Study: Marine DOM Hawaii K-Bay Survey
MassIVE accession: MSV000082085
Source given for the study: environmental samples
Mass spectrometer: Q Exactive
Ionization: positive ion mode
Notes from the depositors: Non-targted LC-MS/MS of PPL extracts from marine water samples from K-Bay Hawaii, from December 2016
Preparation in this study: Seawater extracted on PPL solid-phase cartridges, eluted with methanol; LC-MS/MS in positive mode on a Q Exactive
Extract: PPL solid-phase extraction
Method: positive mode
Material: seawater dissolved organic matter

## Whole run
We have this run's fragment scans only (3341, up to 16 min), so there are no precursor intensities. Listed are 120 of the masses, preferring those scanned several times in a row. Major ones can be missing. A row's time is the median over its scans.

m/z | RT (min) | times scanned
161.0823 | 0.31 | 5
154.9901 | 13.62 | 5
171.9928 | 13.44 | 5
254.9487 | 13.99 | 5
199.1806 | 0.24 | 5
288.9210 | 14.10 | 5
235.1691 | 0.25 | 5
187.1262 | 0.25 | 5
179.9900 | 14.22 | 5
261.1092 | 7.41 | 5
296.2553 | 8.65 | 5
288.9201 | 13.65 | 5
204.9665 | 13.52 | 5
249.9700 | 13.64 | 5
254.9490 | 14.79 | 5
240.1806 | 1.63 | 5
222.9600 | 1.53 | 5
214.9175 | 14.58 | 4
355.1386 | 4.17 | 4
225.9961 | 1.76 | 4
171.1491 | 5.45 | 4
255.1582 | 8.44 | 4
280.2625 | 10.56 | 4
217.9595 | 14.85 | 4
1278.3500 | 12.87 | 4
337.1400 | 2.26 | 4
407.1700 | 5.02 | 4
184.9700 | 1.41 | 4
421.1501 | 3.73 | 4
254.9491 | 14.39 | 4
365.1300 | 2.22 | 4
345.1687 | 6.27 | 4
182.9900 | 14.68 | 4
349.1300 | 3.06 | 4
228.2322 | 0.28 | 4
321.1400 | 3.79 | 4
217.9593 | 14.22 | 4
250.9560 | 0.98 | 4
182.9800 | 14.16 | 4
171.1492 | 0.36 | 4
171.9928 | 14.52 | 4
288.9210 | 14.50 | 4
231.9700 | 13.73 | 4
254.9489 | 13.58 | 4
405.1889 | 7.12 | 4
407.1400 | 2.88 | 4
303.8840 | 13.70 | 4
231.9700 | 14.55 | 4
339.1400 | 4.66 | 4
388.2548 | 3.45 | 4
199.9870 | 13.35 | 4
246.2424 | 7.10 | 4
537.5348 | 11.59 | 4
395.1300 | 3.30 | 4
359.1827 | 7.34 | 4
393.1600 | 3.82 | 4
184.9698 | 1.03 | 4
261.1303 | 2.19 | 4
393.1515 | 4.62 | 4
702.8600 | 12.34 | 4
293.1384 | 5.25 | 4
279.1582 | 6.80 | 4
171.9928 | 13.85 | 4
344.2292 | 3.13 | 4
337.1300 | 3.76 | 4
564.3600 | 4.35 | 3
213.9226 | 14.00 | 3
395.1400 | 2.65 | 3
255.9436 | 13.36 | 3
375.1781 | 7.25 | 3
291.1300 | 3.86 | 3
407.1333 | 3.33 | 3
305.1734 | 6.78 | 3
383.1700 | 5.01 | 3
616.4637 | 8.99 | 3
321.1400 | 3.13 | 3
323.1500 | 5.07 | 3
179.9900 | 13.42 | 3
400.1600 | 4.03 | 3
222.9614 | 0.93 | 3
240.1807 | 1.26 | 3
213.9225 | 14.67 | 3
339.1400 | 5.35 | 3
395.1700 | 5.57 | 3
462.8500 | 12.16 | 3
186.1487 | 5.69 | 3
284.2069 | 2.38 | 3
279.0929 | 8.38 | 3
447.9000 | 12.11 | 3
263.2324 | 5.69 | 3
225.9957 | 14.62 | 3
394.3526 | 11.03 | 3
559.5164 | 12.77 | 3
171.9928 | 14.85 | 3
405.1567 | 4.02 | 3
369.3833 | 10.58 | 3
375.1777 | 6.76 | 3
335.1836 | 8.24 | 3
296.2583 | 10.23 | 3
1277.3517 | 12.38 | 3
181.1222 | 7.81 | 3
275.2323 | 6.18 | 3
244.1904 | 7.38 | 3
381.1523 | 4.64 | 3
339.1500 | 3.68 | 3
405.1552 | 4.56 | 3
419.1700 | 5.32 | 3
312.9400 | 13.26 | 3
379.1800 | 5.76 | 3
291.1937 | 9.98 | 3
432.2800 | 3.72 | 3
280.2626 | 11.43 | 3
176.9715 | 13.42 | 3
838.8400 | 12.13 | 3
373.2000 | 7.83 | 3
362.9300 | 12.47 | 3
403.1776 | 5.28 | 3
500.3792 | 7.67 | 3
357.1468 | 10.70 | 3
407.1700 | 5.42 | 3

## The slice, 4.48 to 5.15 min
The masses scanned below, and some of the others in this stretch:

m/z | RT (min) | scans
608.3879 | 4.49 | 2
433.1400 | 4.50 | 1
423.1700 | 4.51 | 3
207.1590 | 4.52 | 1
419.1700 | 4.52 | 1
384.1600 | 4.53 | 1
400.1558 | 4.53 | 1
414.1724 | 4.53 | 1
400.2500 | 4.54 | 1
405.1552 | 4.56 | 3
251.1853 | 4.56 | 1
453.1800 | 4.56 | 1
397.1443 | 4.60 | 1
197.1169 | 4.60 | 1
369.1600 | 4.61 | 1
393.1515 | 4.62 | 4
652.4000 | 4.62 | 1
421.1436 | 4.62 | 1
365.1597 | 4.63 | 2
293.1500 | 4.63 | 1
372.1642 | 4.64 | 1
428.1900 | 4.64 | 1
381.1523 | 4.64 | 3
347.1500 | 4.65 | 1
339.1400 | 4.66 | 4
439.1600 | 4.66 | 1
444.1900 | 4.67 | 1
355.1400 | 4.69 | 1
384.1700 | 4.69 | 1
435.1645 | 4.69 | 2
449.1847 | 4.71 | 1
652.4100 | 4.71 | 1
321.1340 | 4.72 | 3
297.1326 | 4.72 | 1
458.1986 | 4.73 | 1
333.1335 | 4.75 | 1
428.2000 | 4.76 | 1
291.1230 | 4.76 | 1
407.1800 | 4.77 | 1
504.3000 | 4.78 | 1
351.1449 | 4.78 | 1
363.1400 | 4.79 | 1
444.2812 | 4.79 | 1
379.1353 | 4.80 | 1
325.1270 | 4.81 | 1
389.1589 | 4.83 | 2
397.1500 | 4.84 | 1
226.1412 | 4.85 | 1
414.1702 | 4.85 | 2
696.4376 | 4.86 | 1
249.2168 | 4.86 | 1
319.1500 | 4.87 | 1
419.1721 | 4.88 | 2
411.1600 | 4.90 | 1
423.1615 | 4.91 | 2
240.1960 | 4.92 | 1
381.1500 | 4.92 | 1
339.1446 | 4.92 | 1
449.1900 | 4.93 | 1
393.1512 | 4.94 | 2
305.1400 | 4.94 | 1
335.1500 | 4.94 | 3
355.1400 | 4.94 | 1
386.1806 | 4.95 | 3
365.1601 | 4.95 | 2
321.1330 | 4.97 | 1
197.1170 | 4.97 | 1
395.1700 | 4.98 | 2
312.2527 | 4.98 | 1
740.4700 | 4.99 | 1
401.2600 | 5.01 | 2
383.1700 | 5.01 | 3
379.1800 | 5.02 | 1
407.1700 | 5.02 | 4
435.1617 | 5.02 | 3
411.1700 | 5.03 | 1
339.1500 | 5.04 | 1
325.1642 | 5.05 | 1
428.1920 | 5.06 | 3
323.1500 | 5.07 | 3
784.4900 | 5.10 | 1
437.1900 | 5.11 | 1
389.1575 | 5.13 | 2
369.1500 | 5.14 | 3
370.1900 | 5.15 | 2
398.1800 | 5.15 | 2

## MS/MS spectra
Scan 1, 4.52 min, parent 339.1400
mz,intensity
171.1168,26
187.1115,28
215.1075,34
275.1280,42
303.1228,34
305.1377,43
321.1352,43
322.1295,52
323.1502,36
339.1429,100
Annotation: Tentative composition C15H24NaO7+. This spectrum alone may not be enough to confirm it.
Fragment ions:
- 171.1168 = C13H15+
- 187.1115 = C13H15O+
- 215.1075 = C14H15O2+
- 339.1429 = precursor

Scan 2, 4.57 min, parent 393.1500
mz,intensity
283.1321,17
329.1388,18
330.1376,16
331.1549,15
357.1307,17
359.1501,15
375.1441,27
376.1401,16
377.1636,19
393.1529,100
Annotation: Losses from the precursor: 2 H2O to 357.1307.

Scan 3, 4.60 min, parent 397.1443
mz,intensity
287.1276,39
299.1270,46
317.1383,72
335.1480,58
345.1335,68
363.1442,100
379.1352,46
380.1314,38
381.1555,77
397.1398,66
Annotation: Likely metal adduct ion.

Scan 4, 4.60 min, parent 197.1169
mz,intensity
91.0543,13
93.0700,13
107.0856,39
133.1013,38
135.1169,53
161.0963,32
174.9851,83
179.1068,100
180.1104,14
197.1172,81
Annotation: [M+H]+ of C11H16O3, probably Loliolide, CC1(C)CC(O)CC2(C)OC(=O)C=C12. Class: Benzofurans.
Candidates for C11H16O3 [M+H]+, with the chance of each:
- Loliolide, CC1(C)CC(O)CC2(C)OC(=O)C=C12: 0.82
- not listed: 0.18
Fragment ions:
- 91.0543 = C7H7+
- 93.0700 = C7H9+
- 107.0856 = C8H11+ loss of C3H6O3
- 133.1013 = C10H13+ loss of CH2O2 + H2O
- 135.1169 = C10H15+ loss of CH2O3
- 161.0963 = C11H13O+ loss of 2 H2O
- 179.1068 = C11H15O2+ loss of H2O
- 197.1172 = precursor

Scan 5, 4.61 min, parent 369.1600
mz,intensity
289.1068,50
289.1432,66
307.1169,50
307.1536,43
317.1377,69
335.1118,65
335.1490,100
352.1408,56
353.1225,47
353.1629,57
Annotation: No confident match or formula.

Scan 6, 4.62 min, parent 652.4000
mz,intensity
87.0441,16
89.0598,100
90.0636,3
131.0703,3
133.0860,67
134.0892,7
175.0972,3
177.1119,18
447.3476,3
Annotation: Small ions: 89.0598 C4H9O2+, 87.0441 C4H7O2+. Possible markers: 89.0598 (polyethylene glycol unit).

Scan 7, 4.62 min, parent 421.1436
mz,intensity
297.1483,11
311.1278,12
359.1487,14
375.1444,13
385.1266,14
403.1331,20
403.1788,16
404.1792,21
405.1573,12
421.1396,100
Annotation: Losses from the precursor: H2O to 403.1331.

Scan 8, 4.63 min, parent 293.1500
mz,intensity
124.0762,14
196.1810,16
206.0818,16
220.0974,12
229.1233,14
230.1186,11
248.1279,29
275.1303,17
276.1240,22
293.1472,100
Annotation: Losses from the precursor: NH3 to 276.1240, CH3NO to 248.1279. Small ions: 124.0762 C7H10NO+.

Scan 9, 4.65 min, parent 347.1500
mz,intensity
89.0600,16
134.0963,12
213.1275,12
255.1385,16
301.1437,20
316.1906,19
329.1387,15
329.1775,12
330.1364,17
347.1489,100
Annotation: Tentative composition C19H23O6+. Another ion of the same compound would help confirm this.
Fragment ions:
- 89.0600 = C4H9O2+
- 213.1275 = C15H17O+
- 255.1385 = C17H19O2+ loss of C2H4O4
- 301.1437 = C18H21O4+ loss of CH2O2
- 329.1387 = C19H21O5+ loss of H2O
- 347.1489 = precursor

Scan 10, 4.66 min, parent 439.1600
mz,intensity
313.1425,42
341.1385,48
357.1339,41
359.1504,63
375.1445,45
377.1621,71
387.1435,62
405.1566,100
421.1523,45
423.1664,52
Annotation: Ion C21H27O10+, likely [M+H]+ of C21H26O10; structure open.
Fragment ions:
- 313.1425 = C19H21O4+
- 341.1385 = C20H21O5+
- 357.1339 = C20H21O6+
- 359.1504 = C20H23O6+ loss of CH4O4
- 375.1445 = C20H23O7+ loss of CH2O2 + H2O
- 377.1621 = C20H25O7+ loss of CH2O3
- 421.1523 = C21H25O9+ loss of H2O

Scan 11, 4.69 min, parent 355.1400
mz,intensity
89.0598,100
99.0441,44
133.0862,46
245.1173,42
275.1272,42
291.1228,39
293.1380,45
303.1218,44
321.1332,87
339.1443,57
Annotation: Tentative composition C17H23O8+.
Fragment ions:
- 89.0598 = C4H9O2+
- 99.0441 = C5H7O2+
- 133.0862 = C6H13O3+
- 245.1173 = C15H17O3+
- 275.1272 = C16H19O4+ loss of CH4O4
- 291.1228 = C16H19O5+ loss of CH2O2 + H2O
- 293.1380 = C16H21O5+ loss of CH2O3

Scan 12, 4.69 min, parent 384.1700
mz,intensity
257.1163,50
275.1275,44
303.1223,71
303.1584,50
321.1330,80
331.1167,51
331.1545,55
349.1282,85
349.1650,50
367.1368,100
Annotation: Likely calcium adduct ion: CaC18H29N2O3Na+.

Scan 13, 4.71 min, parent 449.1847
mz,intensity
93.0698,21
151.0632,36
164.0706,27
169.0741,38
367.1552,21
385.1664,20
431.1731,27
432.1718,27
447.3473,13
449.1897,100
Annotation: Losses from the precursor: H2O to 431.1731. Small ions: 93.0698 C7H9+.

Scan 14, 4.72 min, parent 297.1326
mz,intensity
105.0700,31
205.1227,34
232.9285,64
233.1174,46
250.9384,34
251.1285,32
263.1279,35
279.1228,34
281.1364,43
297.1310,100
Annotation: Losses from the precursor: H2O to 279.1228, CH2O2 to 251.1285, CH2O2 + H2O to 233.1174. Small ions: 105.0700 C8H9+.

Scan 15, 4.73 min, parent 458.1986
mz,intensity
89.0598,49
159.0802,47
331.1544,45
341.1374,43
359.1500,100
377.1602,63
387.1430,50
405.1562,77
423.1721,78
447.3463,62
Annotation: Small ions: 89.0598 C4H9O2+. Possible markers: 89.0598 (polyethylene glycol unit).

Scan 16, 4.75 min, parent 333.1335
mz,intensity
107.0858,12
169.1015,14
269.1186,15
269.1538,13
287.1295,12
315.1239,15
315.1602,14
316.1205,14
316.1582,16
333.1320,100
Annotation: Ion C18H21O6+, likely [M+H]+ of C18H20O6; structure open.
Fragment ions:
- 107.0858 = C8H11+
- 169.1015 = C13H13+
- 269.1186 = C17H17O3+ loss of CH2O2 + H2O
- 287.1295 = C17H19O4+ loss of CH2O2
- 315.1239 = C18H19O5+ loss of H2O
- 333.1320 = precursor

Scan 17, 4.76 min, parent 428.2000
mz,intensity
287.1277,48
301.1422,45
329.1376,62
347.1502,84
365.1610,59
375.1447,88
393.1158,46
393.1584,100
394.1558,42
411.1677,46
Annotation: No annotation.

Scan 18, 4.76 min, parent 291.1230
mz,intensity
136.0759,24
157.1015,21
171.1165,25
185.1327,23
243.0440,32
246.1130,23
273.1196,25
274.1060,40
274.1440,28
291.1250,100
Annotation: Tentative composition C16H19O5+.

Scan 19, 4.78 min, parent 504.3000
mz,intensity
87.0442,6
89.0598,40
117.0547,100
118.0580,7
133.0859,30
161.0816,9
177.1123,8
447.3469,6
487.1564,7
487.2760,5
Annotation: [M+NH4]+ of C21H42O12, probably COC(=O)COCCOCCOCCOCCOCCOCCOCCOCCOCCO. Class: Carboxylic acids and derivatives.
Candidates for C21H42O12 [M+NH4]+, with the chance of each:
- COC(=O)COCCOCCOCCOCCOCCOCCOCCOCCOCCO: 0.76
- not listed: 0.24
Fragment ions:
- 87.0442 = C4H7O2+
- 89.0598 = C4H9O2+ from *CCOCCO
- 117.0547 = C5H9O3+
- 133.0859 = C6H13O3+ from *CCOCCOCCO
- 161.0816 = C7H13O4+
- 177.1123 = C8H17O4+ from *CCOCCOCCOCCO
- 487.2760 = C21H43O12+ loss of NH3

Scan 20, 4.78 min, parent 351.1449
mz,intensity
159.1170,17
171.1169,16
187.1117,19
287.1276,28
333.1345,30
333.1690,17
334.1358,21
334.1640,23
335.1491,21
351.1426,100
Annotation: Ion C18H23O7+, likely [M+H]+ of C18H22O7; structure open.
Candidates for C18H22O7 [M+H]+, with the chance of each:
- CCc1oc(=O)cc2c1CC1OC(=O)C3(C)C(O)C(O)C(O)C2(C)C13: 0.10
- not listed: 0.90
Fragment ions:
- 159.1170 = C12H15+
- 171.1169 = C13H15+
- 187.1117 = C13H15O+
- 287.1276 = C17H19O4+ loss of CH2O2 + H2O
- 333.1345 = C18H21O6+ loss of H2O
- 351.1426 = precursor

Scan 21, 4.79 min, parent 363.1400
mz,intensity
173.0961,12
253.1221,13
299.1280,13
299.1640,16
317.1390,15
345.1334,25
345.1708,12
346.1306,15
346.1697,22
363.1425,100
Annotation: Not annotated.

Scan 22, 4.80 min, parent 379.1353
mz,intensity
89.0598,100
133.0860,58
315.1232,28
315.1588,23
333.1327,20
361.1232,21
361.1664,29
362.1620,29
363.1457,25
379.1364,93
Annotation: Small ions: 89.0598 C4H9O2+. Possible markers: 89.0598 (polyethylene glycol unit).

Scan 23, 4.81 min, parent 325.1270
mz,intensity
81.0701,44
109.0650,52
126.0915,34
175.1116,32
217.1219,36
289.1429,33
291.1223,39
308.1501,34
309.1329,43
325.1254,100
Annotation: Likely calcium adduct ion: CaC13H26O5Na+.

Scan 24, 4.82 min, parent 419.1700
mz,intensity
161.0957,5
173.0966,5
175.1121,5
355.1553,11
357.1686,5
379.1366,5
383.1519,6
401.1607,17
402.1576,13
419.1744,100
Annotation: Losses from the precursor: H2O to 401.1607, CH2O2 + H2O to 355.1553.

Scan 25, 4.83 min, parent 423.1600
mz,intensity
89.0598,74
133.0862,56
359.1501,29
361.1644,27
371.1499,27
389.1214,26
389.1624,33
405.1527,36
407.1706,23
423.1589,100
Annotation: Small ions: 89.0598 C4H9O2+. Possible markers: 89.0598 (polyethylene glycol unit).

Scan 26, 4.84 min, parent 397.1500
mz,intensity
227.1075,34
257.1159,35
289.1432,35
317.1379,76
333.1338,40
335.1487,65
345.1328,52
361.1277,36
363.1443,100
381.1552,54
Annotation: Ion C19H25O9+, likely [M+H]+ of C19H24O9; structure open.
Fragment ions:
- 227.1075 = C15H15O2+
- 257.1159 = C16H17O3+
- 289.1432 = C17H21O4+
- 317.1379 = C18H21O5+ loss of CH4O4
- 333.1338 = C18H21O6+ loss of CH2O2 + H2O
- 335.1487 = C18H23O6+ loss of CH2O3
- 361.1277 = C19H21O7+ loss of 2 H2O

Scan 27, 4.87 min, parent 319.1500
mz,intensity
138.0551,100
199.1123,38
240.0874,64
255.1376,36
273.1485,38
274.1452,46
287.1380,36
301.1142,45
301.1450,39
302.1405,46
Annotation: Not annotated.

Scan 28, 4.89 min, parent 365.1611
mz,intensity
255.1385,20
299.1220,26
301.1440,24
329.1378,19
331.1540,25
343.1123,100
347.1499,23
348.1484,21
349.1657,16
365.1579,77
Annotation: Tentative composition C19H25O7+.
Fragment ions:
- 255.1385 = C17H19O2+
- 301.1440 = C18H21O4+ loss of CH2O2 + H2O
- 329.1378 = C19H21O5+ loss of 2 H2O
- 347.1499 = C19H23O6+ loss of H2O
- 365.1579 = precursor

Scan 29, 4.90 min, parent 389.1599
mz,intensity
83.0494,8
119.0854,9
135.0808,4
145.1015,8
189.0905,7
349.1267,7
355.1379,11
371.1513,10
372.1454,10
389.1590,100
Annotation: Ion C21H25O7+, likely [M+H]+ of C21H24O7; structure open.
Candidates for C21H24O7 [M+H]+, with the chance of each:
- Trachelogenin, COc1cc(CC2(O)C(=O)OCC2Cc2ccc(OC)c(OC)c2)ccc1O: 0.25
- not listed: 0.75
Fragment ions:
- 83.0494 = C5H7O+
- 119.0854 = C9H11+
- 135.0808 = C9H11O+
- 145.1015 = C11H13+
- 189.0905 = C12H13O2+
- 349.1267 = C18H21O7+ loss of C3H4
- 371.1513 = C21H23O6+ loss of H2O
- 389.1590 = precursor

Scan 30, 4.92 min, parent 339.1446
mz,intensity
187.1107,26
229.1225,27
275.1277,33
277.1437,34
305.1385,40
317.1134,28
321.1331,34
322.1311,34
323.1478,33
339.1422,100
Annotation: Ion C17H23O7+, likely [M+H]+ of C17H22O7; structure open.
Fragment ions:
- 187.1107 = C13H15O+
- 229.1225 = C15H17O2+
- 275.1277 = C16H19O4+ loss of CH2O2 + H2O
- 277.1437 = C16H21O4+ loss of CH2O3
- 321.1331 = C17H21O6+ loss of H2O
- 339.1422 = precursor

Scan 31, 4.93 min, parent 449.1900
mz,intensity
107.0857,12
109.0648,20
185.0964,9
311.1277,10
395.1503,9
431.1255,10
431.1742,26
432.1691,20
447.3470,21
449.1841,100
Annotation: Small ions: 107.0857 C8H11+.

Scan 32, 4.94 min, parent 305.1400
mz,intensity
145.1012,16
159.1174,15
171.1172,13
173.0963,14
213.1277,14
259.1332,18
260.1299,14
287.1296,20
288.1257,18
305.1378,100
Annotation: Tentative composition C17H21O5+.
Fragment ions:
- 145.1012 = C11H13+
- 159.1174 = C12H15+
- 171.1172 = C13H15+
- 173.0963 = C12H13O+
- 213.1277 = C15H17O+ loss of C2H4O4
- 259.1332 = C16H19O3+ loss of CH2O2
- 287.1296 = C17H19O4+ loss of H2O
- 305.1378 = precursor

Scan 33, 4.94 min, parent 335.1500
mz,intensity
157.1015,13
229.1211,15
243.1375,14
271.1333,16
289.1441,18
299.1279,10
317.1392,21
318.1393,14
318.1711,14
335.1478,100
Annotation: Ion C18H23O6+, likely [M+H]+ of C18H22O6; structure open.
Fragment ions:
- 157.1015 = C12H13+
- 229.1211 = C15H17O2+
- 243.1375 = C16H19O2+ loss of C2H4O4
- 271.1333 = C17H19O3+ loss of CH2O2 + H2O
- 289.1441 = C17H21O4+ loss of CH2O2
- 299.1279 = C18H19O4+ loss of 2 H2O
- 317.1392 = C18H21O5+ loss of H2O
- 335.1478 = precursor

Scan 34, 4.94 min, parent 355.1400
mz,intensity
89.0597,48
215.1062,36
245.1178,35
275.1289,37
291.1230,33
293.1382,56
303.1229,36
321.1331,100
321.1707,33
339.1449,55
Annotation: Likely calcium adduct ion: CaC14H28O6Na+.

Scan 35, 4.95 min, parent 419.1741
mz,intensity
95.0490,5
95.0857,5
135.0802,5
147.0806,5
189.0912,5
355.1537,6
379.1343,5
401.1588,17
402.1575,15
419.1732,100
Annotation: Small ions: 95.0857 C7H11+.

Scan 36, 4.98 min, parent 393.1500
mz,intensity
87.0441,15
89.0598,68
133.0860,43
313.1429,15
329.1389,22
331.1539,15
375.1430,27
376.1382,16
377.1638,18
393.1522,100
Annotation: Small ions: 89.0598 C4H9O2+, 87.0441 C4H7O2+. Possible markers: 89.0598 (polyethylene glycol unit).

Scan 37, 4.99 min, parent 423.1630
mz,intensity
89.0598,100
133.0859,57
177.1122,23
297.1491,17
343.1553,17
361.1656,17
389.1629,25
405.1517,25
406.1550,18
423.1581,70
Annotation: Tentative formulas, best first: C21H27O9+ 0.70. Top candidate: [M+H]+ of C21H26O9. If C21H27O9+: fragment formulas: 361.1656 C20H25O6+, 343.1553 C20H23O5+, 297.1491 C19H21O3+, 177.1122 C8H17O4+, 133.0859 C6H13O3+, 89.0598 C4H9O2+. Losses from the precursor: H2O to 405.1517.

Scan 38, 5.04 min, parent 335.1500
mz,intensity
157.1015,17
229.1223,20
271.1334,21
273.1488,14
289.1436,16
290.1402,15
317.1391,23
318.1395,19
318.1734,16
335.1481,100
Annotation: Ion C18H23O6+, likely [M+H]+ of C18H22O6; structure open.
Fragment ions:
- 157.1015 = C12H13+
- 229.1223 = C15H17O2+
- 271.1334 = C17H19O3+ loss of CH2O2 + H2O
- 273.1488 = C17H21O3+ loss of CH2O3
- 289.1436 = C17H21O4+ loss of CH2O2
- 317.1391 = C18H21O5+ loss of H2O
- 335.1481 = precursor

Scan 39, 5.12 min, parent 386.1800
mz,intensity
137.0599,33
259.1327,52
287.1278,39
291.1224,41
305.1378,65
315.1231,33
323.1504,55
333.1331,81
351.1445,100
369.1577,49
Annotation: Ion C18H28NO8+, likely [M+NH4]+ of C18H24O8; structure open.
Fragment ions:
- 137.0599 = C8H9O2+
- 259.1327 = C16H19O3+
- 287.1278 = C17H19O4+
- 291.1224 = C16H19O5+
- 305.1378 = C17H21O5+
- 315.1231 = C18H19O5+
- 323.1504 = C17H23O6+ loss of CH5NO2
- 333.1331 = C18H21O6+ loss of 2 H2O + NH3
- 351.1445 = C18H23O7+ loss of H2O + NH3

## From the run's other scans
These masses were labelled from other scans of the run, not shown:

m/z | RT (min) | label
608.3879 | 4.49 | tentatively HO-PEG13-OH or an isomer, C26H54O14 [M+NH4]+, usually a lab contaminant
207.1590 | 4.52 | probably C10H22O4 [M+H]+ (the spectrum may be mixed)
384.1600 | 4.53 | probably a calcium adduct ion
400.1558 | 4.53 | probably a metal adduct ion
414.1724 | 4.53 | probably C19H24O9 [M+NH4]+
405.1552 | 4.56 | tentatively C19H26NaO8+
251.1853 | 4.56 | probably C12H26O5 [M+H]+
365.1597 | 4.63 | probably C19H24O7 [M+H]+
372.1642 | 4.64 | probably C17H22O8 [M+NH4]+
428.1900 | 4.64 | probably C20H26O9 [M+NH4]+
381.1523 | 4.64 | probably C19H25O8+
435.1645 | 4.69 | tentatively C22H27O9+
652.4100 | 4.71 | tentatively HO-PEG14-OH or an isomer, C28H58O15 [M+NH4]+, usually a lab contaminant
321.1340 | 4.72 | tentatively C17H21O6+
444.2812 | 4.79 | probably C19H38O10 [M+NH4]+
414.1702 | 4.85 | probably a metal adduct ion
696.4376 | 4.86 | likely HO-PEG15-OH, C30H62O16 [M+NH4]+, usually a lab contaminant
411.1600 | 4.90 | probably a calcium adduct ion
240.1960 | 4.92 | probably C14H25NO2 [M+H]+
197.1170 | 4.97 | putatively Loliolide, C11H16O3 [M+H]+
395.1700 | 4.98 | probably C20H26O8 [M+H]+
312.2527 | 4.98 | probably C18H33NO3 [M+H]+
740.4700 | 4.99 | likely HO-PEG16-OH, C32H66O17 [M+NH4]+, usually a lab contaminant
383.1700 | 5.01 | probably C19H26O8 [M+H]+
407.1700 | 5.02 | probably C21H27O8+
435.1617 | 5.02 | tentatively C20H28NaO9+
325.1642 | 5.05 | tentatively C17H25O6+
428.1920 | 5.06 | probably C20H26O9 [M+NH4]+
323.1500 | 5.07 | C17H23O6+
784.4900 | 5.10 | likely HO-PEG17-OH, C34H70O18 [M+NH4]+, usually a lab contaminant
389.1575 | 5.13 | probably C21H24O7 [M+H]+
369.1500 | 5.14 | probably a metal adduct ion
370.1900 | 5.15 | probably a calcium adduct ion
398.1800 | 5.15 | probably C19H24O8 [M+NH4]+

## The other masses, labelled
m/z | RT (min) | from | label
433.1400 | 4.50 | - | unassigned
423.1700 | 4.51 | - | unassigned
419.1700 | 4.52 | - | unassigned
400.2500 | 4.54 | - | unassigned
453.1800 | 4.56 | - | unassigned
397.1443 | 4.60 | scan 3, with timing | probably [M+H]+ of the molecule that gives 414.1724 (C19H24O9)
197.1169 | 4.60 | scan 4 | likely Loliolide, C11H16O3 [M+H]+
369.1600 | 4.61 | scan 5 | unassigned
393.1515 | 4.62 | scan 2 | unassigned
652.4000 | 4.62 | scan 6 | unassigned
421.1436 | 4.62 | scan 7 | unassigned
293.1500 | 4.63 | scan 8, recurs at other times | unassigned (perhaps background, or a peak's tail)
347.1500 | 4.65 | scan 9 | tentatively C19H23O6+
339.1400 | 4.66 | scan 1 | tentatively C15H24NaO7+
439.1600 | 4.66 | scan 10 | probably C21H26O10 [M+H]+
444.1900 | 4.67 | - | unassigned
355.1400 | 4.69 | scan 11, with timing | probably [M+H]+ of the molecule that gives 372.1642 (C17H22O8)
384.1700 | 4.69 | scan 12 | probably a calcium adduct ion
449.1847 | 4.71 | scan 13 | unassigned
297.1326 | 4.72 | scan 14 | unassigned
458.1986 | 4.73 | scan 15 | unassigned
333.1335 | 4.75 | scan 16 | probably C18H20O6 [M+H]+
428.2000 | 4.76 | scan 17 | unassigned
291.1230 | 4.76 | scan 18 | tentatively C16H19O5+
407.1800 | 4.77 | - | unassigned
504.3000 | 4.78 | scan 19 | likely COC(=O)COCCOCCOCCOCCOCCOCCOCCOCCOCCO, C21H42O12 [M+NH4]+, usually a lab contaminant
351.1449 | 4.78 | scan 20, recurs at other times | probably C18H22O7 [M+H]+ (perhaps background, or a peak's tail)
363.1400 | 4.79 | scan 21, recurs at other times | unassigned (perhaps background, or a peak's tail)
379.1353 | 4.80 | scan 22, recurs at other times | unassigned (perhaps background, or a peak's tail)
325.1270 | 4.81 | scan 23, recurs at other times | probably a calcium adduct ion (perhaps background, or a peak's tail)
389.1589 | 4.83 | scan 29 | probably C21H24O7 [M+H]+
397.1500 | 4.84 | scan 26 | probably C19H24O9 [M+H]+
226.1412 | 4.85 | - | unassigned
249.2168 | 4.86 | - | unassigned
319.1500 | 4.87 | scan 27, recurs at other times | unassigned (perhaps background, or a peak's tail)
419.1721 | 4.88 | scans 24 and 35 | unassigned
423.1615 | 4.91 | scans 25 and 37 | unassigned
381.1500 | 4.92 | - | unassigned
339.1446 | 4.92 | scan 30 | probably C17H22O7 [M+H]+
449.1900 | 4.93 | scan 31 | unassigned
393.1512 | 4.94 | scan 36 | unassigned
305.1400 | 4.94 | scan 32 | tentatively C17H21O5+
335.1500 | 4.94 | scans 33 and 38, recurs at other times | probably C18H22O6 [M+H]+ (perhaps background, or a peak's tail)
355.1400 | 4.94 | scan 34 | probably a calcium adduct ion
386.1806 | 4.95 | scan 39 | probably C18H24O8 [M+NH4]+
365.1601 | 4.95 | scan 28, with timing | probably [M+H-H2O]+ of the molecule that gives 383.1700 (C19H26O8)
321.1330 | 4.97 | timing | probably [M+H-H2O]+ of the molecule that gives 339.1446 (C17H22O7)
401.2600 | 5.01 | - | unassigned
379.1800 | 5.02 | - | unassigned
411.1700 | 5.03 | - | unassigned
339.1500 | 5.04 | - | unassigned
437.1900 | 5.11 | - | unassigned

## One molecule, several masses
- At 4.53 min, 2 masses probably come from one molecule, C19H24O9: 414.1724 [M+NH4]+ and 397.1443 [M+H]+.
- At 4.64 min, 2 masses probably come from one molecule, C17H22O8: 372.1642 [M+NH4]+ and 355.1400 [M+H]+.
- At 4.92 min, 2 masses probably come from one molecule, C17H22O7: 339.1446 [M+H]+ and 321.1330 [M+H-H2O]+.
- At 5.01 min, 2 masses probably come from one molecule, C19H26O8: 383.1700 [M+H]+ and 365.1601 [M+H-H2O]+.